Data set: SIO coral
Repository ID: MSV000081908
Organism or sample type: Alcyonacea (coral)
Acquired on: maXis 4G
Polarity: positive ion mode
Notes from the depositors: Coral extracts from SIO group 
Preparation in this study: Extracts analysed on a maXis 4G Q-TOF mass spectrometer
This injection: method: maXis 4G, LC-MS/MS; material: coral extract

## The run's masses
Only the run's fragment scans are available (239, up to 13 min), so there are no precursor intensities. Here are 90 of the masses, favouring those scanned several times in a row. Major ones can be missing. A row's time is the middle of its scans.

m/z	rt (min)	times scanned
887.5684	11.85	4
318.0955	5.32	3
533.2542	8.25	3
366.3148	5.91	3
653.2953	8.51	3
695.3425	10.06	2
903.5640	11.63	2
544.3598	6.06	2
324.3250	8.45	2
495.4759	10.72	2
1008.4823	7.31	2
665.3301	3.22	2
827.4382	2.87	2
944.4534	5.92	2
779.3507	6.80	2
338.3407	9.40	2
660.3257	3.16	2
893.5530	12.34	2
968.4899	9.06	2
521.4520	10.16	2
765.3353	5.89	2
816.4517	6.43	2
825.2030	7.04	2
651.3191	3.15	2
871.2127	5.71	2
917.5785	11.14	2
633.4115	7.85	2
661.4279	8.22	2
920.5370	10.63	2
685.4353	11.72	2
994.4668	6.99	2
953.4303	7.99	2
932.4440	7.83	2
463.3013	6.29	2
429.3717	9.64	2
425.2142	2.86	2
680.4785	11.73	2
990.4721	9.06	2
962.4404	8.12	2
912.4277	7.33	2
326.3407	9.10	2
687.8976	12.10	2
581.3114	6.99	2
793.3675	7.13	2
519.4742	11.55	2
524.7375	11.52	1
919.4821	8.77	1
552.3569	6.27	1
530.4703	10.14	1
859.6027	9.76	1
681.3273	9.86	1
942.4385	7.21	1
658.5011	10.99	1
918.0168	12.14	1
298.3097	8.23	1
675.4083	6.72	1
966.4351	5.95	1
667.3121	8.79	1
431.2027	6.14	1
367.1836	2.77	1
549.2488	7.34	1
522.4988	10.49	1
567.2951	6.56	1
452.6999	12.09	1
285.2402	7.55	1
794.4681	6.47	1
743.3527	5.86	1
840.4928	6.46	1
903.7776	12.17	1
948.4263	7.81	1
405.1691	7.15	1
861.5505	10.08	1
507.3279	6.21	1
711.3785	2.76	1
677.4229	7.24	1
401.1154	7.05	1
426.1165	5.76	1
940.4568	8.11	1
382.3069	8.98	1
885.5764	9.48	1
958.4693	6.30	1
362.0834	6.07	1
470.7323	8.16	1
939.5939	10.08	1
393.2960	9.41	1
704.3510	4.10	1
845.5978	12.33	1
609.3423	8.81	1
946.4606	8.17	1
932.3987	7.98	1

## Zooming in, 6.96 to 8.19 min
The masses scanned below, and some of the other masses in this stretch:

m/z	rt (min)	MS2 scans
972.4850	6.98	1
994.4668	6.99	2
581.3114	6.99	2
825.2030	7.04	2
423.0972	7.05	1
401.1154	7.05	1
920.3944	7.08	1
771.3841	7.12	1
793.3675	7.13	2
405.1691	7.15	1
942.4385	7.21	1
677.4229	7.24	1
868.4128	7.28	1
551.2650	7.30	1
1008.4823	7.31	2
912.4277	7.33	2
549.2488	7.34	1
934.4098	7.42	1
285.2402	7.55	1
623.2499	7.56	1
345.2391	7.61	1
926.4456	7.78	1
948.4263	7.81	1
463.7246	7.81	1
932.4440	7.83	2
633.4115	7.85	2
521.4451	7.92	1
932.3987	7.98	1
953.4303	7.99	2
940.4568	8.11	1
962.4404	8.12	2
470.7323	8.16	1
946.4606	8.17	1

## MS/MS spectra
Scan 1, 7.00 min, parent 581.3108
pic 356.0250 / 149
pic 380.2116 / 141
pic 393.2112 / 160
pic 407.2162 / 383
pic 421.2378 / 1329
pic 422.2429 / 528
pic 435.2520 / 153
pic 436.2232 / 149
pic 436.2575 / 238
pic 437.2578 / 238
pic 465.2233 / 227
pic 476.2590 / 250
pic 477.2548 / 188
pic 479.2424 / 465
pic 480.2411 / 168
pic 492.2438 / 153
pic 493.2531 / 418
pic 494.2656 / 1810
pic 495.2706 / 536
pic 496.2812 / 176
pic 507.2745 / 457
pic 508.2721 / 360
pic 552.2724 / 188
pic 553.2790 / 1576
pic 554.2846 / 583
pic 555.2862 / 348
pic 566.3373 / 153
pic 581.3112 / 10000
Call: C35H41N4O4+; most likely C35H40N4O4 as [M+H]+. No structure assigned. (p = 0.80).
Peak formulas, by exact mass:
- 380.2116 = C26H26N3+
- 436.2232 = C25H30N3O4+
- 436.2575 = C26H34N3O3+
- 437.2578 = C30H33N2O+
- 476.2590 = C33H34NO2+
- 479.2424 = C30H31N4O2+
- 480.2411 = C34H30N3+
- 492.2438 = C35H30N3+
- 494.2656 = C33H36NO3+ (C2H5N3O lost)
- 496.2812 = C33H38NO3+ (C2H3N3O lost)
- 507.2745 = C32H35N4O2+ (C3H6O2 lost)
- 508.2721 = C33H36N2O3+•
- 552.2724 = C33H36N4O4+•
- 553.2790 = C33H37N4O4+ (C2H4 lost)
- 581.3112 = C35H41N4O4+ precursor

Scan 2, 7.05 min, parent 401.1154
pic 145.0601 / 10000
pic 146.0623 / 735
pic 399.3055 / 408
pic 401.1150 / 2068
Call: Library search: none. Tentative formulas, best first: C20H21N2O5S+ 0.64. The first would be C20H20N2O5S as [M+H]+. Fragments with one fitting formula: 145.0601 C5H9N2O3+.

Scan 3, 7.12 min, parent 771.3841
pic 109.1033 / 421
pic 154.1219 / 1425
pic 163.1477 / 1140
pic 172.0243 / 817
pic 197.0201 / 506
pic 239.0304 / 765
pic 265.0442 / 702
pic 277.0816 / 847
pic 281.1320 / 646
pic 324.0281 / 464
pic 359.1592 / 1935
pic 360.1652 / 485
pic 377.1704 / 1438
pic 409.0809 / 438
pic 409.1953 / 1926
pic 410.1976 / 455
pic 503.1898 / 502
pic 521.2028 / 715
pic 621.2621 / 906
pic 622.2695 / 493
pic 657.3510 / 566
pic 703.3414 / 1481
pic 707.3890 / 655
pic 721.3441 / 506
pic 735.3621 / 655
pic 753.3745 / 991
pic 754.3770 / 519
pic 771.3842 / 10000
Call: Likely Hoiamide C, CCCC(C)C(O)C(C)C(O)C(C)C(Cc1nc(C2=NC(C)(C3=NC(C)(C(=O)NC(C(C)CC)C(O)C(C)C(=O)OCC)CS3)CS2)cs1)OC or a close isomer (C37H62N4O7S3, [M+H]+). (p = 0.83). Class: Carboxylic acids and derivatives.
Peak formulas, by exact mass:
- 154.1219 = C9H16NO+
- 163.1477 = C12H19+
- 197.0201 = C8H9N2S2+
- 621.2621 = C31H45N2O7S2+
- 721.3441 = C36H57N4O5S3+
- 735.3621 = C37H59N4O5S3+ (2 H2O lost)
- 753.3745 = C37H61N4O6S3+ (H2O lost)
- 754.3770 = C37H62N4O6S3+•
- 771.3842 = C37H63N4O7S3+ precursor

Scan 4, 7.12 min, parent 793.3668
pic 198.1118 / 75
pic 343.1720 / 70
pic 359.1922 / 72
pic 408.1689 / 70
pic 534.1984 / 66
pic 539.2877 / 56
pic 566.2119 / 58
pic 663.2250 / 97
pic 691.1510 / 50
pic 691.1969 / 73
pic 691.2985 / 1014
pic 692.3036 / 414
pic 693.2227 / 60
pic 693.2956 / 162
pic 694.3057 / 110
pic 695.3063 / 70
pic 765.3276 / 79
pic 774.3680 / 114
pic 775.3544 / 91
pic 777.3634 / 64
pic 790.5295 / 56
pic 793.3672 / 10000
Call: Elutes with scan 3, and the two masses fit one molecule, C37H62N4O7S3, as [M+H]+ there and [M+Na]+ here. Likely Hoiamide C, CCCC(C)C(O)C(C)C(O)C(C)C(Cc1nc(C2=NC(C)(C3=NC(C)(C(=O)NC(C(C)CC)C(O)C(C)C(=O)OCC)CS3)CS2)cs1)OC or a close isomer (C37H62N4O7S3, [M+Na]+). Another ion of the same compound would help confirm this. (p = 0.77).
Peak formulas, by exact mass:
- 198.1118 = C10H16NO3+
- 566.2119 = C25H41N3NaO4S3+
- 775.3544 = C37H60N4NaO6S3+ (H2O lost)
- 793.3672 = C37H62N4NaO7S3+ precursor

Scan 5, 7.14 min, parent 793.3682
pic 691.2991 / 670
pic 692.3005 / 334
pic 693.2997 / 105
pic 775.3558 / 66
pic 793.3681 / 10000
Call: Comes out with scan 3, and the two masses fit one molecule, C37H62N4O7S3, as [M+H]+ there and [M+Na]+ here. Likely Hoiamide C, CCCC(C)C(O)C(C)C(O)C(C)C(Cc1nc(C2=NC(C)(C3=NC(C)(C(=O)NC(C(C)CC)C(O)C(C)C(=O)OCC)CS3)CS2)cs1)OC or a close isomer (C37H62N4O7S3, [M+Na]+). Another ion of the same compound would help confirm this. (p = 0.75).
Peak formulas, by exact mass:
- 693.2997 = C33H54N2NaO6S3+
- 775.3558 = C37H60N4NaO6S3+ (H2O lost)
- 793.3681 = C37H62N4NaO7S3+ precursor

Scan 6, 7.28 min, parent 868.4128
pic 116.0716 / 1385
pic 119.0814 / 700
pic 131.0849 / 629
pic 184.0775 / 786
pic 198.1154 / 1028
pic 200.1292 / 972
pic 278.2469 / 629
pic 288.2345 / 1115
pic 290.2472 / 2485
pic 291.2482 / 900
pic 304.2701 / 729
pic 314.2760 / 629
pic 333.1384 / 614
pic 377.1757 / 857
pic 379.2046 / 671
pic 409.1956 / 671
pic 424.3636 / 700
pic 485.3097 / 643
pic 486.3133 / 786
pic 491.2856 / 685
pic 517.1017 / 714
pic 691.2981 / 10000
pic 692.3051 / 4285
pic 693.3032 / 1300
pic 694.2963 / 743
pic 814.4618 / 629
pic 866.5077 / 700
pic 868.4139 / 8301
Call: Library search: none. No formula scored well. Fragments with one fitting formula: 131.0849 C10H11+, 119.0814 C4H11N2O2+.

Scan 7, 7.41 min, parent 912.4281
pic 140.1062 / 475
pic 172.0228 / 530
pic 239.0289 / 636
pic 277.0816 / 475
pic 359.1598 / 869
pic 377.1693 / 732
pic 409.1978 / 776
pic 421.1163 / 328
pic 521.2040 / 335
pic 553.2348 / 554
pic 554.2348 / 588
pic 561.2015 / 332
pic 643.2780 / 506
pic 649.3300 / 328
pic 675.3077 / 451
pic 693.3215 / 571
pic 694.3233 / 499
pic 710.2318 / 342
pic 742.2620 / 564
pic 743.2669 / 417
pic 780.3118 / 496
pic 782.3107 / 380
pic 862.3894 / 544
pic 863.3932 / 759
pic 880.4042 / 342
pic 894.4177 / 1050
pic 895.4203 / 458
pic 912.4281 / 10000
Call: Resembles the [M+H]+ spectrum of Hoiamide A (CCCC(C)C(O)C(C)C1OC(=O)C(C(C)O)NC(=O)C(C(C)C)OC(=O)C(C)C(O)C(C(C)CC)NC(=O)C2(C)CSC(=N2)C2(C)CSC(=N2)c2csc(n2)CC(OC)C1C, m/z 926.4436); the precursor differs by -CH2. 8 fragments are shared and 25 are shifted. Likely C43H69N5O10S3, observed as [M+H]+. The link is tentative.
Peak formulas, by exact mass:
- 140.1062 = C8H14NO+
- 172.0228 = C6H6NO5+
- 742.2620 = C32H48N5O9S3+
- 743.2669 = C34H51N2O10S3+
- 782.3107 = C37H56N3O9S3+
- 862.3894 = C42H64N5O8S3+
- 863.3932 = C42H65N5O8S3+•
- 894.4177 = C43H68N5O9S3+ (H2O lost)
- 912.4281 = C43H70N5O10S3+ precursor

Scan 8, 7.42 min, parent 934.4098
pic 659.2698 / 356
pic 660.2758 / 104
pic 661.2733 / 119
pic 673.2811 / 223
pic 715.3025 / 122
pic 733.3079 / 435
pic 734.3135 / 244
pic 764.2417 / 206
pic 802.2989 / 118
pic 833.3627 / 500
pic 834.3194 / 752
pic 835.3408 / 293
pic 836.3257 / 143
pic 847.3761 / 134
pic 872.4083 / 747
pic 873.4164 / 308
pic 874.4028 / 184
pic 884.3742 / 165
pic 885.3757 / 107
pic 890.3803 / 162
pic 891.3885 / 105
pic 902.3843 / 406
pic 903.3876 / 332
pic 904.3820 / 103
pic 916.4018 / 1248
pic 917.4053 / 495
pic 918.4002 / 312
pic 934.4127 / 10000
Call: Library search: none. No formula scored well. Neutral losses: CH4O to 902.3843.

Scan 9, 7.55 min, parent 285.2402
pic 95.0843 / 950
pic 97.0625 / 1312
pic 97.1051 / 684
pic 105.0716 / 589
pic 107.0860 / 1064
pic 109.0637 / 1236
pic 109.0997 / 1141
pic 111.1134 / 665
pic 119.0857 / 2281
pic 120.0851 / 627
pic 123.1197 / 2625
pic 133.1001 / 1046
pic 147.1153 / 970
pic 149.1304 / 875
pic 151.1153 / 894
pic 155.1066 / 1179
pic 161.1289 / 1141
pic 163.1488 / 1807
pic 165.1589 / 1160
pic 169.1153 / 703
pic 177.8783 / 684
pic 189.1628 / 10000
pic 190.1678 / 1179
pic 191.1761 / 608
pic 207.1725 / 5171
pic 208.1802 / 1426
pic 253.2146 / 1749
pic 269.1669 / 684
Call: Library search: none. No formula scored well. Neutral losses: CH4O to 253.2146.

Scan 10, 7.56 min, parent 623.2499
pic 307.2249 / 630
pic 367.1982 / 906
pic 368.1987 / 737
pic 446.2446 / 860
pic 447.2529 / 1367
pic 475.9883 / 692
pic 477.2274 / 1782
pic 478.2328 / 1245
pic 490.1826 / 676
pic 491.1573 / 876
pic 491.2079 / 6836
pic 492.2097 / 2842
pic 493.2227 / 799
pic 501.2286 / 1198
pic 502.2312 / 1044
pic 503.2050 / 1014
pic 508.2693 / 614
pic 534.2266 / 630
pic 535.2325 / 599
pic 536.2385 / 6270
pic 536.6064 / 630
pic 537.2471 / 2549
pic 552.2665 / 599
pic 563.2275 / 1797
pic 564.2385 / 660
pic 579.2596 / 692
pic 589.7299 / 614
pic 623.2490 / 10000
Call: Tentative composition C35H35N4O7+. (p = 0.54).
Ranked candidates for C35H34N4O7 [M+H]+:
- C=CC1=C(C)C2=NC1=CC1=NC(=CC3=NC4=C(C5=NC(=C2)C(C)C5CCC(=O)O)C(O)(C(=O)OC)OC(=O)C4=C3C)C(CC)=C1C (in silico) 0.12
- none of these 0.88
Peak formulas, by exact mass:
- 368.1987 = C26H26NO+
- 490.1826 = C28H28NO7+
- 491.1573 = C30H23N2O5+
- 491.2079 = C30H27N4O3+
- 501.2286 = C32H29N4O2+
- 502.2312 = C29H32N3O5+
- 534.2266 = C34H32NO5+ (CH3N3O2 lost)
- 535.2325 = C32H31N4O4+ (C3H4O3 lost)
- 537.2471 = C32H33N4O4+ (C3H2O3 lost)
- 563.2275 = C33H31N4O5+ (C2H4O2 lost)
- 579.2596 = C34H35N4O5+ (CO2 lost)
- 623.2490 = C35H35N4O7+ precursor

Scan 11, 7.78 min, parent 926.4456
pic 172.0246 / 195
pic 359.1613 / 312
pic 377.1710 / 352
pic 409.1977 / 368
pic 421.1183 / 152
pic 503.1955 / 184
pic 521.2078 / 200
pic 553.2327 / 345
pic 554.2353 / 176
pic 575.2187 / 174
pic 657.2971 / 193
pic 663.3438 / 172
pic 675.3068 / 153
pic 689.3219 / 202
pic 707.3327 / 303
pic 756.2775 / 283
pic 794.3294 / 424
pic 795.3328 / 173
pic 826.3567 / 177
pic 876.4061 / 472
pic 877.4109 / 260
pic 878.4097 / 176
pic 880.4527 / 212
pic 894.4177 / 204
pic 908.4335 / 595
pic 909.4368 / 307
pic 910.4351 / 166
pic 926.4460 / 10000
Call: C44H71N5O10S3, seen as [M+H]+. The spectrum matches Hoiamide A, C1(C)C(=O)OC(C(C)C)C(=O)NC(C(C)O)C(=O)OC(C(C)C(O)C(C)CCC)C(C)C(OC)Cc2nc(cs2)C2=NC(C)(CS2)C2=NC(C)(CS2)C(=O)NC(C(C)CC)C1O (MSI level 2). Stereochemistry is not determined. (Organic acids and derivatives / Peptidomimetics).
Peak formulas, by exact mass:
- 756.2775 = C33H50N5O9S3+
- 826.3567 = C43H60N3O7S3+
- 876.4061 = C43H66N5O8S3+
- 877.4109 = C43H67N5O8S3+•
- 880.4527 = C43H70N5O10S2+ (CH2S lost)
- 894.4177 = C43H68N5O9S3+ (CH4O lost)
- 908.4335 = C44H70N5O9S3+ (H2O lost)
- 909.4368 = C44H71N5O9S3+•
- 926.4460 = C44H72N5O10S3+ precursor

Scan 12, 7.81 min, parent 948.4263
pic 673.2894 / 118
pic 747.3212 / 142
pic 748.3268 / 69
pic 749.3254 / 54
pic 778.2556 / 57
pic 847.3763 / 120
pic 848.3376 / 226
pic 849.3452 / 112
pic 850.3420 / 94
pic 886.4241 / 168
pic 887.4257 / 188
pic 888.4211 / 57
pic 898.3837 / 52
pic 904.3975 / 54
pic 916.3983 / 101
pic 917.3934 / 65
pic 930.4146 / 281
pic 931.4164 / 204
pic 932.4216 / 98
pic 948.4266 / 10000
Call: Appears at about the same time as scan 11, and the two masses fit one molecule, C44H71N5O10S3, as [M+H]+ there and [M+Na]+ here. Tentatively Hoiamide A, CCCC(C)C(O)C(C)C1OC(=O)C(C(C)O)NC(=O)C(C(C)C)OC(=O)C(C)C(O)C(C(C)CC)NC(=O)C2(C)CSC(=N2)C2(C)CSC(=N2)c2csc(n2)CC(OC)C1C or a related isomer (C44H71N5O10S3, [M+Na]+). Another ion of the same compound would help confirm this. (p = 0.65).
Peak formulas, by exact mass:
- 778.2556 = C33H49N5NaO9S3+
- 916.3983 = C43H67N5NaO9S3+ (CH4O lost)
- 930.4146 = C44H69N5NaO9S3+ (H2O lost)
- 931.4164 = C44H70N5NaO9S3+•
- 948.4266 = C44H71N5NaO10S3+ precursor

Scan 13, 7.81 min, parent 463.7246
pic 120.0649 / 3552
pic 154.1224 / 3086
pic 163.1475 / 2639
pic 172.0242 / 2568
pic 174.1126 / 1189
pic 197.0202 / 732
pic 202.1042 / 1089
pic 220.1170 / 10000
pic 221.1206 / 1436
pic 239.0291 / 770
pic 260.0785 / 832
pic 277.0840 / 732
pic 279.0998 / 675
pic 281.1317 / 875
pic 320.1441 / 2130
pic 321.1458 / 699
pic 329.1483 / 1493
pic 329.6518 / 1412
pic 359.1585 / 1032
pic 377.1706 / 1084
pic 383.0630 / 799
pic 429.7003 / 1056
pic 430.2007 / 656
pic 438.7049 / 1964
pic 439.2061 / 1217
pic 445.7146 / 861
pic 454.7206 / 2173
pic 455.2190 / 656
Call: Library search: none. No formula scored well. Fragments with one fitting formula: 174.1126 C8H16NO3+, 172.0242 C6H6NO5+, 163.1475 C12H19+, 154.1224 C9H16NO+, 120.0649 C4H10NO3+.

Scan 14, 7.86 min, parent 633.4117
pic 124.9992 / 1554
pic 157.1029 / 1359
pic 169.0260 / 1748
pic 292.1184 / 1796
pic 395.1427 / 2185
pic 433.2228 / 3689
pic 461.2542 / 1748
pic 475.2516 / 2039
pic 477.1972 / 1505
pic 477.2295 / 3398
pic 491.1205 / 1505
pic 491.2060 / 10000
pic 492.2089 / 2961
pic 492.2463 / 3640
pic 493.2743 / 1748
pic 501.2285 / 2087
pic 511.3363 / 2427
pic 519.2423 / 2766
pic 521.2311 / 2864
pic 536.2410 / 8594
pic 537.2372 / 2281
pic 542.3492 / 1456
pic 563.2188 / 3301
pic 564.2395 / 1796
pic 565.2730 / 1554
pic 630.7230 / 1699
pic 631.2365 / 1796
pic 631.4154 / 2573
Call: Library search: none. No formula scored well. Neutral losses: C3H9NO2 to 542.3492.

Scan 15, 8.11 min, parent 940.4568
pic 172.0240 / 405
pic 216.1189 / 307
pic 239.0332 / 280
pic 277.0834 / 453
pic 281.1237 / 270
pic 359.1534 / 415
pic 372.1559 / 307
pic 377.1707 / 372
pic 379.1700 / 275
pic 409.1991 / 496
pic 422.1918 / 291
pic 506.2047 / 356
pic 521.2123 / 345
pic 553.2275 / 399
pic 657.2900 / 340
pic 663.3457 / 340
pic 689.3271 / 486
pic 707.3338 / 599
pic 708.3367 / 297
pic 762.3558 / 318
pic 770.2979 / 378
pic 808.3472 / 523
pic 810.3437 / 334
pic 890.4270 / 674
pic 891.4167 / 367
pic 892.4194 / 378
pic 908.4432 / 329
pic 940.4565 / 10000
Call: Tentative composition C45H74N5O10S3+. (p = 0.80). Class: Peptidomimetics.
Peak formulas, by exact mass:
- 277.0834 = C10H17N2O5S+
- 808.3472 = C43H58N3O6S3+
- 810.3437 = C39H60N3O9S3+
- 940.4565 = C45H74N5O10S3+ precursor

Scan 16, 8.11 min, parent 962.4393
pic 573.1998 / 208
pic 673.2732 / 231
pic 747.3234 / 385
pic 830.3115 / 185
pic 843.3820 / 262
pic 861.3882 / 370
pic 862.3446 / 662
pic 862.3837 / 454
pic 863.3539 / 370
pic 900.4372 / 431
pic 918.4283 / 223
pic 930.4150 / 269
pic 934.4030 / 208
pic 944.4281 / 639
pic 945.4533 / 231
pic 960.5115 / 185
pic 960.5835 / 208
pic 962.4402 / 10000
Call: Likely Hoiamide B, CCCC(C)C(O)C(C)C1OC(=O)C(C(C)O)NC(=O)C(C(C)CC)OC(=O)C(C)C(O)C(C(C)CC)NC(=O)C2(C)CSC(=N2)C2(C)CSC(=N2)c2csc(n2)CC(OC)C1C or a close isomer (C45H73N5O10S3, [M+Na]+). A better scan would help confirm this. (p = 0.71).
Ranked candidates for C45H73N5O10S3 [M+Na]+:
- Hoiamide B, CCCC(C)C(O)C(C)C1OC(=O)C(C(C)O)NC(=O)C(C(C)CC)OC(=O)C(C)C(O)C(C(C)CC)NC(=O)C2(C)CSC(=N2)C2(C)CSC(=N2)c2csc(n2)CC(OC)C1C 0.23
- CCCC(C)C(O)C(C)C1OC(=O)CC(C(C)O)NC(=O)C(C(C)C)OC(=O)C(C)C(O)C(C(C)CC)NC(=O)C2(C)CSC(=N2)C2(C)CSC(=N2)c2csc(n2)CC(OC)C1C 0.06
- none of these 0.71
Peak formulas, by exact mass:
- 830.3115 = C39H57N3NaO9S3+
- 863.3539 = C39H62N5NaO9S3+•
- 900.4372 = C44H71N5NaO7S3+ (CH2O3 lost)
- 918.4283 = C44H71N4NaO9S3+•
- 930.4150 = C44H69N5NaO9S3+ (CH4O lost)
- 934.4030 = C43H69N5NaO10S3+ (C2H4 lost)
- 944.4281 = C45H71N5NaO9S3+ (H2O lost)
- 962.4402 = C45H73N5NaO10S3+ precursor

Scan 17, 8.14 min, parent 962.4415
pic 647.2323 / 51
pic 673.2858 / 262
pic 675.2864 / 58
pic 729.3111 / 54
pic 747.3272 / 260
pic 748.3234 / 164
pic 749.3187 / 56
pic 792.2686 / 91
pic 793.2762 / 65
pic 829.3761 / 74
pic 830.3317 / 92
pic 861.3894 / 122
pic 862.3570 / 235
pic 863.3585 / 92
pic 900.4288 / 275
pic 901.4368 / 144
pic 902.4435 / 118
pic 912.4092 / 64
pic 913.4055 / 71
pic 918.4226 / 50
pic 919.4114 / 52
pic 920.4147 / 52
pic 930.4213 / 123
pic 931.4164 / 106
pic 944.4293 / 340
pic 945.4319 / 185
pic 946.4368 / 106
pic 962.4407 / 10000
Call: Tentatively Hoiamide B, CCCC(C)C(O)C(C)C1OC(=O)C(C(C)O)NC(=O)C(C(C)CC)OC(=O)C(C)C(O)C(C(C)CC)NC(=O)C2(C)CSC(=N2)C2(C)CSC(=N2)c2csc(n2)CC(OC)C1C or a related isomer (C45H73N5O10S3, [M+Na]+). (p = 0.64).
Ranked candidates for C45H73N5O10S3 [M+Na]+:
- Hoiamide B, CCCC(C)C(O)C(C)C1OC(=O)C(C(C)O)NC(=O)C(C(C)CC)OC(=O)C(C)C(O)C(C(C)CC)NC(=O)C2(C)CSC(=N2)C2(C)CSC(=N2)c2csc(n2)CC(OC)C1C 0.34
- CCCC(C)C(O)C(C)C1OC(=O)CC(C(C)O)NC(=O)C(C(C)C)OC(=O)C(C)C(O)C(C(C)CC)NC(=O)C2(C)CSC(=N2)C2(C)CSC(=N2)c2csc(n2)CC(OC)C1C 0.04
- none of these 0.62
Peak formulas, by exact mass:
- 792.2686 = C34H51N5NaO9S3+
- 793.2762 = C34H52N5NaO9S3+•
- 901.4368 = C44H70N4NaO10S2+ (CH3NS lost)
- 918.4226 = C44H71N4NaO9S3+•
- 919.4114 = C44H70N3NaO10S3+•
- 920.4147 = C44H71N3NaO10S3+ (CH2N2 lost)
- 931.4164 = C44H70N5NaO9S3+•
- 944.4293 = C45H71N5NaO9S3+ (H2O lost)
- 945.4319 = C45H72N5NaO9S3+•
- 962.4407 = C45H73N5NaO10S3+ precursor

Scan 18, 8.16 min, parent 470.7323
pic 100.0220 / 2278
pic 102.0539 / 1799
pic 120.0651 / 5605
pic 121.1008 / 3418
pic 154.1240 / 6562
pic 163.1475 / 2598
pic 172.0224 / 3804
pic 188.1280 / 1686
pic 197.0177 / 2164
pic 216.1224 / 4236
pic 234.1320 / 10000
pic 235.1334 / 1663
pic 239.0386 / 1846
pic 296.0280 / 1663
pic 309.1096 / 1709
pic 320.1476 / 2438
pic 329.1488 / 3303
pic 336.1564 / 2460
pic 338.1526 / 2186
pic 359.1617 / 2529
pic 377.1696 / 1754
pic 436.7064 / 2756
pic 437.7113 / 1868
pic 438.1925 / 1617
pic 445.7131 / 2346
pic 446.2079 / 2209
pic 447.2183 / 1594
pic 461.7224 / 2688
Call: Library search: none. No formula scored well. Fragments with one fitting formula: 163.1475 C12H19+, 121.1008 C9H13+, 120.0651 C4H10NO3+, 102.0539 C4H8NO2+.

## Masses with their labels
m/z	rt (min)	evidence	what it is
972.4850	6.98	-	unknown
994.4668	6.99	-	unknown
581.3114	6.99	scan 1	probably C35H40N4O4 [M+H]+
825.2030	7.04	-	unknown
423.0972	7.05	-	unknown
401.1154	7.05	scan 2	unknown
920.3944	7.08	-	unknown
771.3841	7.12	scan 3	likely Hoiamide C or an isomer, C37H62N4O7S3 [M+H]+
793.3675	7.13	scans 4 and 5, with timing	probably [M+Na]+ of the molecule that gives 771.3841 (likely Hoiamide C or an isomer)
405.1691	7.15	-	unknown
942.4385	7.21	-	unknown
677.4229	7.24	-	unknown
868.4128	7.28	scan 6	unknown
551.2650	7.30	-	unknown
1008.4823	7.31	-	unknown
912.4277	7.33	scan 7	probably C43H69N5O10S3 [M+H]+
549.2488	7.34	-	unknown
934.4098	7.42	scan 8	unknown
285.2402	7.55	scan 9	unknown
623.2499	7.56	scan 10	tentatively C35H35N4O7+
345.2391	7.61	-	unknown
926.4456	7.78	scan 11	putatively Hoiamide A, C44H71N5O10S3 [M+H]+
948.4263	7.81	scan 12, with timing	probably [M+Na]+ of the molecule that gives 926.4456 (putatively Hoiamide A)
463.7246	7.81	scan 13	unknown
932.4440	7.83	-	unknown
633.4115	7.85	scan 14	unknown
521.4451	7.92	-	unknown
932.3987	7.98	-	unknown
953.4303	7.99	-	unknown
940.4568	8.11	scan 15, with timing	probably [M+H]+ of the molecule that gives 962.4404 (likely Hoiamide B or an isomer)
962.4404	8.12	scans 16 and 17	likely Hoiamide B or an isomer, C45H73N5O10S3 [M+Na]+
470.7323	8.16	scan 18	unknown
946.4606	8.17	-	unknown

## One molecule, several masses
- At 7.12 min, 2 masses probably come from one molecule, likely Hoiamide C or an isomer (C37H62N4O7S3): 771.3841 [M+H]+ and 793.3675 [M+Na]+.
- At 7.78 min, 2 masses probably come from one molecule, putatively Hoiamide A (C44H71N5O10S3): 926.4456 [M+H]+ and 948.4263 [M+Na]+.
- At 8.12 min, 2 masses probably come from one molecule, likely Hoiamide B or an isomer (C45H73N5O10S3): 962.4404 [M+Na]+ and 940.4568 [M+H]+.